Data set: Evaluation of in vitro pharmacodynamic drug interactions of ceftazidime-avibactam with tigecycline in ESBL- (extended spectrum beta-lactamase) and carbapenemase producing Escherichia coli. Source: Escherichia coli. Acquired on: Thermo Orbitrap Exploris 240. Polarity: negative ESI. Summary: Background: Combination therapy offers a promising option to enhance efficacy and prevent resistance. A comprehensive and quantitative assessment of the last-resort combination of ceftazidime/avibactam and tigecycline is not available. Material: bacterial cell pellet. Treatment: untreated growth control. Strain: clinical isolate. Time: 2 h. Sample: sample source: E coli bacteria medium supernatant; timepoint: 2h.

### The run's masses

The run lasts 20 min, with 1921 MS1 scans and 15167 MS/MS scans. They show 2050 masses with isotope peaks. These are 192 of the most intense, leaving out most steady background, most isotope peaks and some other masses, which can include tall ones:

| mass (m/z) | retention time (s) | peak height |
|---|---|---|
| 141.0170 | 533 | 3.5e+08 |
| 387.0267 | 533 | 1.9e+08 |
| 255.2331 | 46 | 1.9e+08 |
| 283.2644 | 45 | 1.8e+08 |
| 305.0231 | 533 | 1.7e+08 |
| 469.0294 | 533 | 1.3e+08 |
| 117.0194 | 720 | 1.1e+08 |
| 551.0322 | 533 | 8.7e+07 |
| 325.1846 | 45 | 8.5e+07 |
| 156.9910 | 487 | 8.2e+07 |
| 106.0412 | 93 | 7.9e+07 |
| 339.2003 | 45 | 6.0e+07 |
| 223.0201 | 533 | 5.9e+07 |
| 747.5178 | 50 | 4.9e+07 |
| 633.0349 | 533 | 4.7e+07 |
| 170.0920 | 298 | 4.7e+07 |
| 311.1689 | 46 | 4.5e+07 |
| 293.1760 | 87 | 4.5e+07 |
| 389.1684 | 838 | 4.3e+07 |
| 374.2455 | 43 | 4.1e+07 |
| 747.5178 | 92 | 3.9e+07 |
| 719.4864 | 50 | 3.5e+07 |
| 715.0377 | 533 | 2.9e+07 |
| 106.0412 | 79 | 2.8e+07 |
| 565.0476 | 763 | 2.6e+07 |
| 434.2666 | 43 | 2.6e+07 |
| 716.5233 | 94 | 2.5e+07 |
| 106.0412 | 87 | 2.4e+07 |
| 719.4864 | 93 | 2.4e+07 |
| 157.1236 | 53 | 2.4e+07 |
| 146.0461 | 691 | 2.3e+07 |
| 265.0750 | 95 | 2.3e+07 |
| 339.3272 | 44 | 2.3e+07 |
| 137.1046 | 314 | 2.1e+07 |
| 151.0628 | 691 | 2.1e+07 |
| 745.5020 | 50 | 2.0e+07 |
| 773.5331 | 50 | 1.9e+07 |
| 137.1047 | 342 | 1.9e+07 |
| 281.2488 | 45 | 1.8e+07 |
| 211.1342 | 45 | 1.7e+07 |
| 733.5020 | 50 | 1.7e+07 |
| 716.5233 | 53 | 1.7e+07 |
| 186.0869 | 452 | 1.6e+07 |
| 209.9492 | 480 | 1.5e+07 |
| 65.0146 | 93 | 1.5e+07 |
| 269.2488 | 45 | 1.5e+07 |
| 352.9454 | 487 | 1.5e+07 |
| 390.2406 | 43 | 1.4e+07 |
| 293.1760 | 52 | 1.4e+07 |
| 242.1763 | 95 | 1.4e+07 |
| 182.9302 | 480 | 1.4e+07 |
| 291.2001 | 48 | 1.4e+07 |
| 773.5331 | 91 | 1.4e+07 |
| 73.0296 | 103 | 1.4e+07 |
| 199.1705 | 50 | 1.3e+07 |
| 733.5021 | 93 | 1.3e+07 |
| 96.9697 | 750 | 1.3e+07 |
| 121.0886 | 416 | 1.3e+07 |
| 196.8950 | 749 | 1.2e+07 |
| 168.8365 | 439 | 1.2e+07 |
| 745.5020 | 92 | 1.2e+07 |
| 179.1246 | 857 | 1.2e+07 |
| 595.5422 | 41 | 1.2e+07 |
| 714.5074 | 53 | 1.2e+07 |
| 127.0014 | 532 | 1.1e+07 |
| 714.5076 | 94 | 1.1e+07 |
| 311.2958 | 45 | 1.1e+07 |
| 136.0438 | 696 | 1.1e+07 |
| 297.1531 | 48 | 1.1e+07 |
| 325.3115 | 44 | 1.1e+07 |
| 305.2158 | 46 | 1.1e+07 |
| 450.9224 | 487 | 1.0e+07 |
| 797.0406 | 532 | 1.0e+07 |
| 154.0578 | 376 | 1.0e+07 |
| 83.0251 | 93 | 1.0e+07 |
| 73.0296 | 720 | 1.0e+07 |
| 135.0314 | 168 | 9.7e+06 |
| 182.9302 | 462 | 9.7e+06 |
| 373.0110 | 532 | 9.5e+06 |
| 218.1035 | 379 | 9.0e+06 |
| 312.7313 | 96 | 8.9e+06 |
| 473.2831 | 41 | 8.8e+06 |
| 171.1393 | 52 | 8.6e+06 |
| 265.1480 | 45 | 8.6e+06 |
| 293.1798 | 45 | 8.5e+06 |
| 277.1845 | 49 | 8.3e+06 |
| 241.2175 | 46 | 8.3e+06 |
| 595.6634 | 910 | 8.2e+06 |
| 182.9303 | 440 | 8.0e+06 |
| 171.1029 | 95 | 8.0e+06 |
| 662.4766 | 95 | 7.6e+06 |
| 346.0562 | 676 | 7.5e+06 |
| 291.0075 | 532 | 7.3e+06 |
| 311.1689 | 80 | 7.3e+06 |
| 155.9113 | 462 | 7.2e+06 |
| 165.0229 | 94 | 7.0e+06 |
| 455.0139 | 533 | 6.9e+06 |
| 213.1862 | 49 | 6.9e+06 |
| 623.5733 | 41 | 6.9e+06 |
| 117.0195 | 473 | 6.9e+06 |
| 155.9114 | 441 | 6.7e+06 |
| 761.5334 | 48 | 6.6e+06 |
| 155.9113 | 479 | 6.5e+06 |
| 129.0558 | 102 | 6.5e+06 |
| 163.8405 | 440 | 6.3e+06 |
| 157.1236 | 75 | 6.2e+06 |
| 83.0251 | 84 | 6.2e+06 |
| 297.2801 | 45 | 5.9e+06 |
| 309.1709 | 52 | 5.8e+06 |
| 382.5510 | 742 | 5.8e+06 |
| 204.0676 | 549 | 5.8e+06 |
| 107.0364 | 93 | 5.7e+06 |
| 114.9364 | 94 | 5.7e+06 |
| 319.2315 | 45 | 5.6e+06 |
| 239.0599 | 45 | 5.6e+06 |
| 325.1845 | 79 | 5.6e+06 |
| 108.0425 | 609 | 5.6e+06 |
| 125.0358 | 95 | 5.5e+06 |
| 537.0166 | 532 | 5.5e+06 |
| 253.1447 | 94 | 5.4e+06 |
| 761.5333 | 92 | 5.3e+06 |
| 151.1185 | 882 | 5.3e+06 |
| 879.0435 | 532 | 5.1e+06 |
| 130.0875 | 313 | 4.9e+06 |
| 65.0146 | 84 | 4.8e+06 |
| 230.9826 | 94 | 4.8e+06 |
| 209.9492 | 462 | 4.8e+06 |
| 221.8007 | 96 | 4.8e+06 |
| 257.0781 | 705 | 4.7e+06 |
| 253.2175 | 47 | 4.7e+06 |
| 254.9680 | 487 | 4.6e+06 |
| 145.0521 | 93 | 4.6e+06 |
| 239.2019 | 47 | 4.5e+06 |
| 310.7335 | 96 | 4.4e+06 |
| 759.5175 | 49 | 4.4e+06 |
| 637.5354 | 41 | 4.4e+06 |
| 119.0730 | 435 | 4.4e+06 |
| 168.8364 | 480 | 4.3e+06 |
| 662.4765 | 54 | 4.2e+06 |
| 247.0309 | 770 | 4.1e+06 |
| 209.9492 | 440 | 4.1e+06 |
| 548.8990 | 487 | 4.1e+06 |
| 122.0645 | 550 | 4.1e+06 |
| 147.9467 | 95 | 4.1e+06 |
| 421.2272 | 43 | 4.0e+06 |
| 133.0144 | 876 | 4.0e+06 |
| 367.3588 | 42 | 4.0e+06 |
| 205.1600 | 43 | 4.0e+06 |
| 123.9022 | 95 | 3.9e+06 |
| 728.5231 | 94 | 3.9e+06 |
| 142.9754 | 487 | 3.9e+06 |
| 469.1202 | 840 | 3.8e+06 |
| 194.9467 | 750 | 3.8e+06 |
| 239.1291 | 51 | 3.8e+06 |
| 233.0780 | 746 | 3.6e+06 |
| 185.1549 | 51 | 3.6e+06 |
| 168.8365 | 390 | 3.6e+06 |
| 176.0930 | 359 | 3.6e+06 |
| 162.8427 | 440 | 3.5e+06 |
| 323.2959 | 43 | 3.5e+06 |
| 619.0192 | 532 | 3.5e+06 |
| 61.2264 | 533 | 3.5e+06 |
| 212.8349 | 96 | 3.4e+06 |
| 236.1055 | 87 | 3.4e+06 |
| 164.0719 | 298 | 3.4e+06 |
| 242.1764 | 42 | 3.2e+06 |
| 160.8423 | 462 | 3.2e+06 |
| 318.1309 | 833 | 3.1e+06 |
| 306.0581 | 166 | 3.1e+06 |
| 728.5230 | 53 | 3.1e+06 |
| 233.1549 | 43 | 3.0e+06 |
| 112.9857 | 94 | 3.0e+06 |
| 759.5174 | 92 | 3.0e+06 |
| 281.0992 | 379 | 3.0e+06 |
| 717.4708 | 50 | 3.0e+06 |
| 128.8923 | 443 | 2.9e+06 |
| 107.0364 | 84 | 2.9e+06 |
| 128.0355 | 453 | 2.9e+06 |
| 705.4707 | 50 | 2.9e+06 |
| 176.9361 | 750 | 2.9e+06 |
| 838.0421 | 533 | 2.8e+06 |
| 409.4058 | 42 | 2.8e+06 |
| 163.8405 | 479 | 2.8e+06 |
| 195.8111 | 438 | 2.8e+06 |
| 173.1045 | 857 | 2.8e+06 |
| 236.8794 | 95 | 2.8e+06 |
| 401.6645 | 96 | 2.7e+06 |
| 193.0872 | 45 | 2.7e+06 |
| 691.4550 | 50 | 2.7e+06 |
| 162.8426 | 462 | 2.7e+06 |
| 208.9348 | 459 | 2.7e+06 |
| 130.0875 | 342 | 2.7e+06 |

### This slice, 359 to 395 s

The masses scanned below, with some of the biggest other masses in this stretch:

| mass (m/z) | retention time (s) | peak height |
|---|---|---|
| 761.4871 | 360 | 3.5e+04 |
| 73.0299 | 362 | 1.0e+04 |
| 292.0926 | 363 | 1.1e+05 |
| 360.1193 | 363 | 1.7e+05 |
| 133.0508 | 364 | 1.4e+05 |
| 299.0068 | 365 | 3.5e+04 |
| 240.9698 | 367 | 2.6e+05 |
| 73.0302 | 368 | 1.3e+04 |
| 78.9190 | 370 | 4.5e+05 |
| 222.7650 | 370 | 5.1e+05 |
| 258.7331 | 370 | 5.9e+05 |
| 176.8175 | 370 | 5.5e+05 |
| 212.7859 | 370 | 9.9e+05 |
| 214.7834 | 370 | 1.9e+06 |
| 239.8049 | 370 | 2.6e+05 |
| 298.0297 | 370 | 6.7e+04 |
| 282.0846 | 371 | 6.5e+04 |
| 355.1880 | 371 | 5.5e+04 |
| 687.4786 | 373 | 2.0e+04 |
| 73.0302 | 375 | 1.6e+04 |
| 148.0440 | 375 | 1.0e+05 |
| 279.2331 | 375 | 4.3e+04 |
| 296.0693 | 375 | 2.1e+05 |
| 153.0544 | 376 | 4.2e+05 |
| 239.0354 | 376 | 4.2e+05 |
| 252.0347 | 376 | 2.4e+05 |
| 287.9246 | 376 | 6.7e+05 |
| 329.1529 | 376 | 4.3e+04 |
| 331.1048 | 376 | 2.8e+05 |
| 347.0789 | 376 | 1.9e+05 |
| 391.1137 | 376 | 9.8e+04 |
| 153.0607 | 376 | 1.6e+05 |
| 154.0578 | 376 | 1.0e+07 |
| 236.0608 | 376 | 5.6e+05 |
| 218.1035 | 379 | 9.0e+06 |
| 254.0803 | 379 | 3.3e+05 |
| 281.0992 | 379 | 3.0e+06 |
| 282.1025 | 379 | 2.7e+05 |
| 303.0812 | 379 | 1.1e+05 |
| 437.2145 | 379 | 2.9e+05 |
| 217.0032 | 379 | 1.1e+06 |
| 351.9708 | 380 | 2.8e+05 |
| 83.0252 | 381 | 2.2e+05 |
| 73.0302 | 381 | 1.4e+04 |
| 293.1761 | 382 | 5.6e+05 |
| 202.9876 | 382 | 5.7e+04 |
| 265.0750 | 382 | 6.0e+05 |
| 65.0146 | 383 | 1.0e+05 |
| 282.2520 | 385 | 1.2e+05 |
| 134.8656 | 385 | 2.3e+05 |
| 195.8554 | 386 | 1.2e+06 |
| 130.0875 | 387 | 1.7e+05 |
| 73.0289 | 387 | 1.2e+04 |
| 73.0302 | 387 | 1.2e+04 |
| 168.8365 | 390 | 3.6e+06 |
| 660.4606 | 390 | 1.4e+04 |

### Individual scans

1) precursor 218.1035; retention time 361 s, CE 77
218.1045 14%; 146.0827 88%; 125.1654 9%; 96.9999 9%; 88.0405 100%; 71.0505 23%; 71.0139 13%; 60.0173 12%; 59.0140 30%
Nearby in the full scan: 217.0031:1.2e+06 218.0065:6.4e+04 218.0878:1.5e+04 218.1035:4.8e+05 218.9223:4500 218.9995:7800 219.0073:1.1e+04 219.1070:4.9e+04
[M-H]-, C9H17NO5, CC(C)(CO)C(O)C(=O)NCCC(=O)O, pantothenic acid [level 2]. Compound class: Organic oxygen compounds / Organooxygen compounds.
Fragment ions:
218.1045: C9H16NO5- (precursor)
146.0827: C6H12NO3- (*NC(=O)C(O)C(C)(C)CO)
88.0405: C3H6NO2-
71.0505: C4H7O- (*C(C)(C)CO)
71.0139: C3H3O2-
59.0140: C2H3O2- acetate or sugar cross-ring ion

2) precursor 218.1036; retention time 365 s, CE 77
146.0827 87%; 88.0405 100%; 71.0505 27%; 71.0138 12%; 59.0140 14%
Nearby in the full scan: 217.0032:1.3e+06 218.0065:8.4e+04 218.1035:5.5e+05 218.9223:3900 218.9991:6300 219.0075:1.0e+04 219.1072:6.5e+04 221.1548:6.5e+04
[M-H]-, C9H17NO5, CC(C)(CO)C(O)C(=O)NCCC(=O)O, pantothenic acid [level 2]. Class: Organic oxygen compounds > Organooxygen compounds.
Fragment ions:
146.0827: C6H12NO3- (*NC(=O)C(O)C(C)(C)CO)
88.0405: C3H6NO2-
71.0505: C4H7O- (*C(C)(C)CO)
71.0138: C3H3O2-
59.0140: C2H3O2- acetate or sugar cross-ring ion

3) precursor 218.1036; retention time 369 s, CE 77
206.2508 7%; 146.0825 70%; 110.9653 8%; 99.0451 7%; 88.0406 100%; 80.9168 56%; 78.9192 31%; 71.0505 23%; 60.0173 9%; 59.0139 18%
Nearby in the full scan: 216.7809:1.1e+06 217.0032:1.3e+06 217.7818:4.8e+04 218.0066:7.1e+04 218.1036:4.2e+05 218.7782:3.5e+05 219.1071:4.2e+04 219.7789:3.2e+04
Likely pantothenic acid, CC(C)(CO)C(O)C(=O)NCCC(=O)O (C9H17NO5, [M-H]-). Likely class: Organooxygen compounds.
Candidates for C9H17NO5 [M-H]-, with the chance of each:
0.75 pantothenic acid, CC(C)(CO)C(O)C(=O)NCCC(=O)O
0.06 CC(C)(CO)C(O)C(=O)OCCC(N)=O
0.19 something else
Fragment ions:
146.0825: C6H12NO3- (*NC(=O)C(O)C(C)(C)CO)
99.0451: C5H7O2-
88.0406: C3H6NO2-
71.0505: C4H7O- (*C(C)(C)CO)
59.0139: C2H3O2- acetate or sugar cross-ring ion

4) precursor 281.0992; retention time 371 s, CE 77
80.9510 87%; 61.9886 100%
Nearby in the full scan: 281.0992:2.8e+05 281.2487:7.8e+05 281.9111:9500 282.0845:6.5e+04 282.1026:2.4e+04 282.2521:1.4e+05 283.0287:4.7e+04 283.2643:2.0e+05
Appears at about the same time as scan 1, and the two masses fit one molecule, C9H17NO5, as [M-H]- there and [M+NO3]- here. That would make the ion C9H17N2O8-.

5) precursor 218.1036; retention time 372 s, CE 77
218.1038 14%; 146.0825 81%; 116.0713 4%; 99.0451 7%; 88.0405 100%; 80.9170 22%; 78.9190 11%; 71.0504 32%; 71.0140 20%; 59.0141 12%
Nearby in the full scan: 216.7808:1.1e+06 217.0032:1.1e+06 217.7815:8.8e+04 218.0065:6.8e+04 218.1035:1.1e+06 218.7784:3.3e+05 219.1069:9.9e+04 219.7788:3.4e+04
C9H17NO5, seen as [M-H]-. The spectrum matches pantothenic acid, CC(C)(CO)C(O)C(=O)NCCC(=O)O (MSI level 2). Class: Organooxygen compounds.
Fragment ions:
218.1038: C9H16NO5- (precursor)
146.0825: C6H12NO3- (*NC(=O)C(O)C(C)(C)CO)
116.0713: C5H10NO2-
99.0451: C5H7O2-
88.0405: C3H6NO2-
71.0504: C4H7O- (*C(C)(C)CO)
71.0140: C3H3O2-
59.0141: C2H3O2- acetate or sugar cross-ring ion

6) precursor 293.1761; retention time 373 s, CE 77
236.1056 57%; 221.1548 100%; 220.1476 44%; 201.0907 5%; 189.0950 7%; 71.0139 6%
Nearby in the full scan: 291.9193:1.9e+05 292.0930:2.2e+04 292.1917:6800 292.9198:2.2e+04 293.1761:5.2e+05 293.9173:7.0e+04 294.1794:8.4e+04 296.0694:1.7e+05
Precursor ion composition C17H25O4-; no structure assigned.
Fragment ions:
236.1056: C13H16O4-•
221.1548: C14H21O2-
220.1476: C14H20O2-•
71.0139: C3H3O2-

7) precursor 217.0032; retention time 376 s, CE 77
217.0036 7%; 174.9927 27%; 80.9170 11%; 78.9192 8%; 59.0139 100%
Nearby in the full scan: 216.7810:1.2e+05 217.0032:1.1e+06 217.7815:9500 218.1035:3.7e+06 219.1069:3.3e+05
Losses from the precursor: C2H2O to 174.9927. Ranked ion formulas (unconfirmed): C4H11O6P2- 0.32; C5H5N4O4S- 0.12.

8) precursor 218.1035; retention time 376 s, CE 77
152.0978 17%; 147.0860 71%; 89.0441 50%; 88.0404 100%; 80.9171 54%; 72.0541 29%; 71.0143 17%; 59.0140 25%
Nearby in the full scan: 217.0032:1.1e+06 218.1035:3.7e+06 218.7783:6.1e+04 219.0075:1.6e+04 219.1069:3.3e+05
Likely pantothenic acid, CC(C)(CO)C(O)C(=O)NCCC(=O)O or a close isomer (C9H17NO5, [M-H]-).

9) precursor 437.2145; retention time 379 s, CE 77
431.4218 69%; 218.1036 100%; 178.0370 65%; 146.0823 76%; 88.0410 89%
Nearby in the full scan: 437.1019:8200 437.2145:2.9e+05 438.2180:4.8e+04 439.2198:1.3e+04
This mass peaks at the same time as that of scan 1, and together they fit one molecule, C9H17NO5, as [M-H]- there and [2M-H]- here. The ion is then C18H33N2O10-.
Fragment ions:
218.1036: C9H16NO5-
146.0823: C6H12NO3-
88.0410: C3H6NO2-

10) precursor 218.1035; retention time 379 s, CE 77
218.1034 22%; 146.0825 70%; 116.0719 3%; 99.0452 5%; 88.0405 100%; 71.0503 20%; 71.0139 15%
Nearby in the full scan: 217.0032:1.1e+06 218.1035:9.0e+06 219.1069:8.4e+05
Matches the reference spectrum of pantothenic acid. Formula C9H17NO5, ion [M-H]-, structure CC(C)(CO)C(O)C(=O)NCCC(=O)O. Belongs to Organic oxygen compounds / Organooxygen compounds.
Fragment ions:
218.1034: C9H16NO5- (precursor)
146.0825: C6H12NO3- (*NC(=O)C(O)C(C)(C)CO)
116.0719: C5H10NO2-
99.0452: C5H7O2-
88.0405: C3H6NO2-
71.0503: C4H7O- (*C(C)(C)CO)
71.0139: C3H3O2-

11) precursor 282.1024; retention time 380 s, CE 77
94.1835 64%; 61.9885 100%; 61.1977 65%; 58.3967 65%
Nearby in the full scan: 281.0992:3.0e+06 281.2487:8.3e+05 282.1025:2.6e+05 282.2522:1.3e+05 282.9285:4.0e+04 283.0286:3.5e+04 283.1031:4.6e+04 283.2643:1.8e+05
Tentative composition C9H17N2O8-. The selected precursor is its M+1 isotope peak.

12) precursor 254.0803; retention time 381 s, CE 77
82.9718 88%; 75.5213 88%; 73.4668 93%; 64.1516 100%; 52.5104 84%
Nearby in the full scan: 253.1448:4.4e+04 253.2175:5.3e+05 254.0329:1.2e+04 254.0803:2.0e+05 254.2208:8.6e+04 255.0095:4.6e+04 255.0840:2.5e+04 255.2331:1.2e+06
This mass peaks at the same time as that of scan 1, and the two masses fit one molecule, C9H17NO5, as [M-H]- there and [M+Cl]- here. So this ion is probably C9H17ClNO5-.

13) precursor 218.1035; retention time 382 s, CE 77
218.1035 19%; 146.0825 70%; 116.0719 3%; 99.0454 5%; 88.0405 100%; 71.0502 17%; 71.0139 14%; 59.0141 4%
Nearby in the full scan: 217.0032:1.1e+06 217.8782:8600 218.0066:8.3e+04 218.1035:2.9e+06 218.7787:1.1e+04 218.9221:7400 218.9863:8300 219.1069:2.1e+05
Putatively pantothenic acid (C9H17NO5, [M-H]-): CC(C)(CO)C(O)C(=O)NCCC(=O)O. Belongs to Organic oxygen compounds > Organooxygen compounds.
Fragment ions:
218.1035: C9H16NO5- (precursor)
146.0825: C6H12NO3- (*NC(=O)C(O)C(C)(C)CO)
116.0719: C5H10NO2-
99.0454: C5H7O2-
88.0405: C3H6NO2-
71.0502: C4H7O- (*C(C)(C)CO)
71.0139: C3H3O2-
59.0141: C2H3O2- acetate or sugar cross-ring ion

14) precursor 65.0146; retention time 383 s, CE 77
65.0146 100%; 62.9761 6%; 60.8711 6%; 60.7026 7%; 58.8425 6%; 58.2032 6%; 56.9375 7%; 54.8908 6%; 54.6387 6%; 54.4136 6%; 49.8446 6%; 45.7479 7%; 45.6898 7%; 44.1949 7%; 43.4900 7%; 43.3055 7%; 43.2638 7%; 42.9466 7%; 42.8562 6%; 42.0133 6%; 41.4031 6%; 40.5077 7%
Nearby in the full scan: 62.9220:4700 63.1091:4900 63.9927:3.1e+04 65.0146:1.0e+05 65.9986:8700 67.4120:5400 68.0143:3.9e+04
Tentative composition C3HN2-.

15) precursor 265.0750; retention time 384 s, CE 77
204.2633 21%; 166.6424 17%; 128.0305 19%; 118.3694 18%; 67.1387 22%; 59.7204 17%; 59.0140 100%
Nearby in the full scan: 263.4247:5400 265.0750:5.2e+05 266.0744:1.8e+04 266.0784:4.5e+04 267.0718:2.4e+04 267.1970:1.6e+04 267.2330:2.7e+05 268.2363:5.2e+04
Tentative composition C10H17O6S-.
Fragment ions:
59.0140: C2H3O2-

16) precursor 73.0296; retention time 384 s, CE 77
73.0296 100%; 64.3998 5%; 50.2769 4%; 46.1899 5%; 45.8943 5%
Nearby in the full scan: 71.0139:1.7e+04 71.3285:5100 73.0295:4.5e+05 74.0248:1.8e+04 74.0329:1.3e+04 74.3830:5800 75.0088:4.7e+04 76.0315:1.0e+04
Tentative composition C3H5O2-. A better scan would help confirm this.

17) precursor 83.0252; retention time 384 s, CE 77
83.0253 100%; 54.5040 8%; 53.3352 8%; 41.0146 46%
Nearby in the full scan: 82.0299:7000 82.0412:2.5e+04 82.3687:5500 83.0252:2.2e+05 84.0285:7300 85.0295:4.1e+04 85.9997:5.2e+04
Ion formula C3H3N2O-; adduct and structure open. A better scan would help confirm this.

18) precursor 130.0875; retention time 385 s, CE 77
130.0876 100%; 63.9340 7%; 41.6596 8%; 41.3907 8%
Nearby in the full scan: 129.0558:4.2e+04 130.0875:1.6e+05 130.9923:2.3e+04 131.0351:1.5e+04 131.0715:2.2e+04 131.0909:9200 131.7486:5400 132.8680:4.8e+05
Ion formula C6H12NO2-; adduct and structure open. A better scan would help confirm this.

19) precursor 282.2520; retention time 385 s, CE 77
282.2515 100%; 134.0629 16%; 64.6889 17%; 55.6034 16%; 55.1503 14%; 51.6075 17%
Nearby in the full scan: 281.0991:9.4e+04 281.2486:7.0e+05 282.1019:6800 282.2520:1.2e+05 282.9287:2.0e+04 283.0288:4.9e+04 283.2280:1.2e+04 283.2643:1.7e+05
Tentative composition C18H33O2-. The selected precursor is its M+1 isotope peak.

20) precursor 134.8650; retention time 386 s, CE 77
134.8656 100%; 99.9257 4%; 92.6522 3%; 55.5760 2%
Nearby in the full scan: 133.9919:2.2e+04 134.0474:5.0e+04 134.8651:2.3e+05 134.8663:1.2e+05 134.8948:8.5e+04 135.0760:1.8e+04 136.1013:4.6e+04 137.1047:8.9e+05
Likely inorganic or metal-containing ion. A better scan would help confirm this.

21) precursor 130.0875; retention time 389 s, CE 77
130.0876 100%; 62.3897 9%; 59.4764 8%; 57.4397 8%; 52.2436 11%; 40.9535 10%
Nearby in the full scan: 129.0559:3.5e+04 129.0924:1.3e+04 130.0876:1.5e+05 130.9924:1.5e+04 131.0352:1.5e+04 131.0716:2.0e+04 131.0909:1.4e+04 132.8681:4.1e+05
Ion formula C6H12NO2-; adduct and structure open. A better scan would help confirm this.

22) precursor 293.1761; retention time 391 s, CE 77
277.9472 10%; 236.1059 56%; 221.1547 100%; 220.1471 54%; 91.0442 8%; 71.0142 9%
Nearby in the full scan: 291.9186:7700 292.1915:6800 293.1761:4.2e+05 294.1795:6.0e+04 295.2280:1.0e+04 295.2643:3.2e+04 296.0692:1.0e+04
Formula only (level 4): ion C17H25O4-; adduct uncertain.
Fragment ions:
236.1059: C13H16O4-•
221.1547: C14H21O2-
220.1471: C14H20O2-•
71.0142: C3H3O2-

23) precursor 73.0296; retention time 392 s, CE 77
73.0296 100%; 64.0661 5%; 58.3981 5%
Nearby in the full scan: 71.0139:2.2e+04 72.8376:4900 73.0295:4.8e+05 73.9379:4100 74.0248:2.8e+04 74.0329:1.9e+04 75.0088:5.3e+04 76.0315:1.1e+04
Tentative composition C3H5O2-. A better scan would help confirm this.

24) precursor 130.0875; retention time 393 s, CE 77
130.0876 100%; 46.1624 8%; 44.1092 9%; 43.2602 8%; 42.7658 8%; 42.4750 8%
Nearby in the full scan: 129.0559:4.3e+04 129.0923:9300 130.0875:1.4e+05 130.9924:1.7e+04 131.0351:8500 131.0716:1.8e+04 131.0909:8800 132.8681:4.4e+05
Ion formula C6H12NO2-; adduct and structure open. A better scan would help confirm this.

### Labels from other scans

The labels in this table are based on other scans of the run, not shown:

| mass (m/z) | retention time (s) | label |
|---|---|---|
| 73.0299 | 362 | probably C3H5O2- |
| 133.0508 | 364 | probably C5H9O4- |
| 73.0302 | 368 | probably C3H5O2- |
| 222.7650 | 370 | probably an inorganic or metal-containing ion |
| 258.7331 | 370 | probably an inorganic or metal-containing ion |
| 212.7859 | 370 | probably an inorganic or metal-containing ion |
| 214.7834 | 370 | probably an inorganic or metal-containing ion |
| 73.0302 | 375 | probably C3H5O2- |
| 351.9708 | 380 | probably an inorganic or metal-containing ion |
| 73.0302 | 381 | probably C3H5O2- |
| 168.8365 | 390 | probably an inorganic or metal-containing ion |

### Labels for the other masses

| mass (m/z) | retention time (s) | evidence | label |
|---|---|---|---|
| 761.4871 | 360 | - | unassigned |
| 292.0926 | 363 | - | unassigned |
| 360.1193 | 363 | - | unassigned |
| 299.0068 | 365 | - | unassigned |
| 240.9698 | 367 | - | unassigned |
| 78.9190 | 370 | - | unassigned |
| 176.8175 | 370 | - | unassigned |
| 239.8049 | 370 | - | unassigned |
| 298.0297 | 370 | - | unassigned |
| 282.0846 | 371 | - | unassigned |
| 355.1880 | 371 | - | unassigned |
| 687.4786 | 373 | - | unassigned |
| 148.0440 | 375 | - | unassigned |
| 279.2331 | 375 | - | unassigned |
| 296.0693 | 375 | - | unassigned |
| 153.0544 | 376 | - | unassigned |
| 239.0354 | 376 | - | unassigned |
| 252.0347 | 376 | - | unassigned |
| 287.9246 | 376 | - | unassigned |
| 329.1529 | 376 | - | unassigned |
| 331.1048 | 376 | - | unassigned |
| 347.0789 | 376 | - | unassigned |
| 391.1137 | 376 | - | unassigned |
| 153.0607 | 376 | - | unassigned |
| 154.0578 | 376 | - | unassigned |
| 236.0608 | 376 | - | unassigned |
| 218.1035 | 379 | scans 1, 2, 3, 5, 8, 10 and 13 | putatively pantothenic acid, C9H17NO5 [M-H]- |
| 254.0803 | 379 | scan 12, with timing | probably [M+Cl]- of the molecule that gives 218.1035 (putatively pantothenic acid) |
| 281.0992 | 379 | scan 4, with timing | probably [M+NO3]- of the molecule that gives 218.1035 (putatively pantothenic acid) |
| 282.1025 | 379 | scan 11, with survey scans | probably an isotope peak of 281.0992 |
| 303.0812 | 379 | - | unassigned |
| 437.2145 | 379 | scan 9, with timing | probably [2M-H]- of the molecule that gives 218.1035 (putatively pantothenic acid) |
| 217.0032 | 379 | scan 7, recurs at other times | unassigned (perhaps background, or a peak's tail) |
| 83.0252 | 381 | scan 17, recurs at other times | probably C3H3N2O- (perhaps background, or a peak's tail) |
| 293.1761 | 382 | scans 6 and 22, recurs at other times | C17H25O4- (perhaps background, or a peak's tail) |
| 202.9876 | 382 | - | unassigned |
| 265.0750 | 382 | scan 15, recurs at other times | tentatively C10H17O6S- (perhaps background, or a peak's tail) |
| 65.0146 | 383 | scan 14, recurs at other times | tentatively C3HN2- (perhaps background, or a peak's tail) |
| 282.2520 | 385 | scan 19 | perhaps an isotope peak of C18H33O2- |
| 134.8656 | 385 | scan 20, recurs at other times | probably an inorganic or metal-containing ion (perhaps background, or a peak's tail) |
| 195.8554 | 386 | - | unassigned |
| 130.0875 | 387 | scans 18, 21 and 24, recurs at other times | probably C6H12NO2- (perhaps background, or a peak's tail) |
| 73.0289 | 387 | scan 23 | tentatively C3H5O2- |
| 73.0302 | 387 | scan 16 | tentatively C3H5O2- |
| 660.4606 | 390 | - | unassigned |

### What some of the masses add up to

- At 379 s, 4 masses probably come from one molecule, putatively pantothenic acid (C9H17NO5): 218.1035 [M-H]-, 254.0803 [M+Cl]-, 281.0992 [M+NO3]- and 437.2145 [2M-H]-.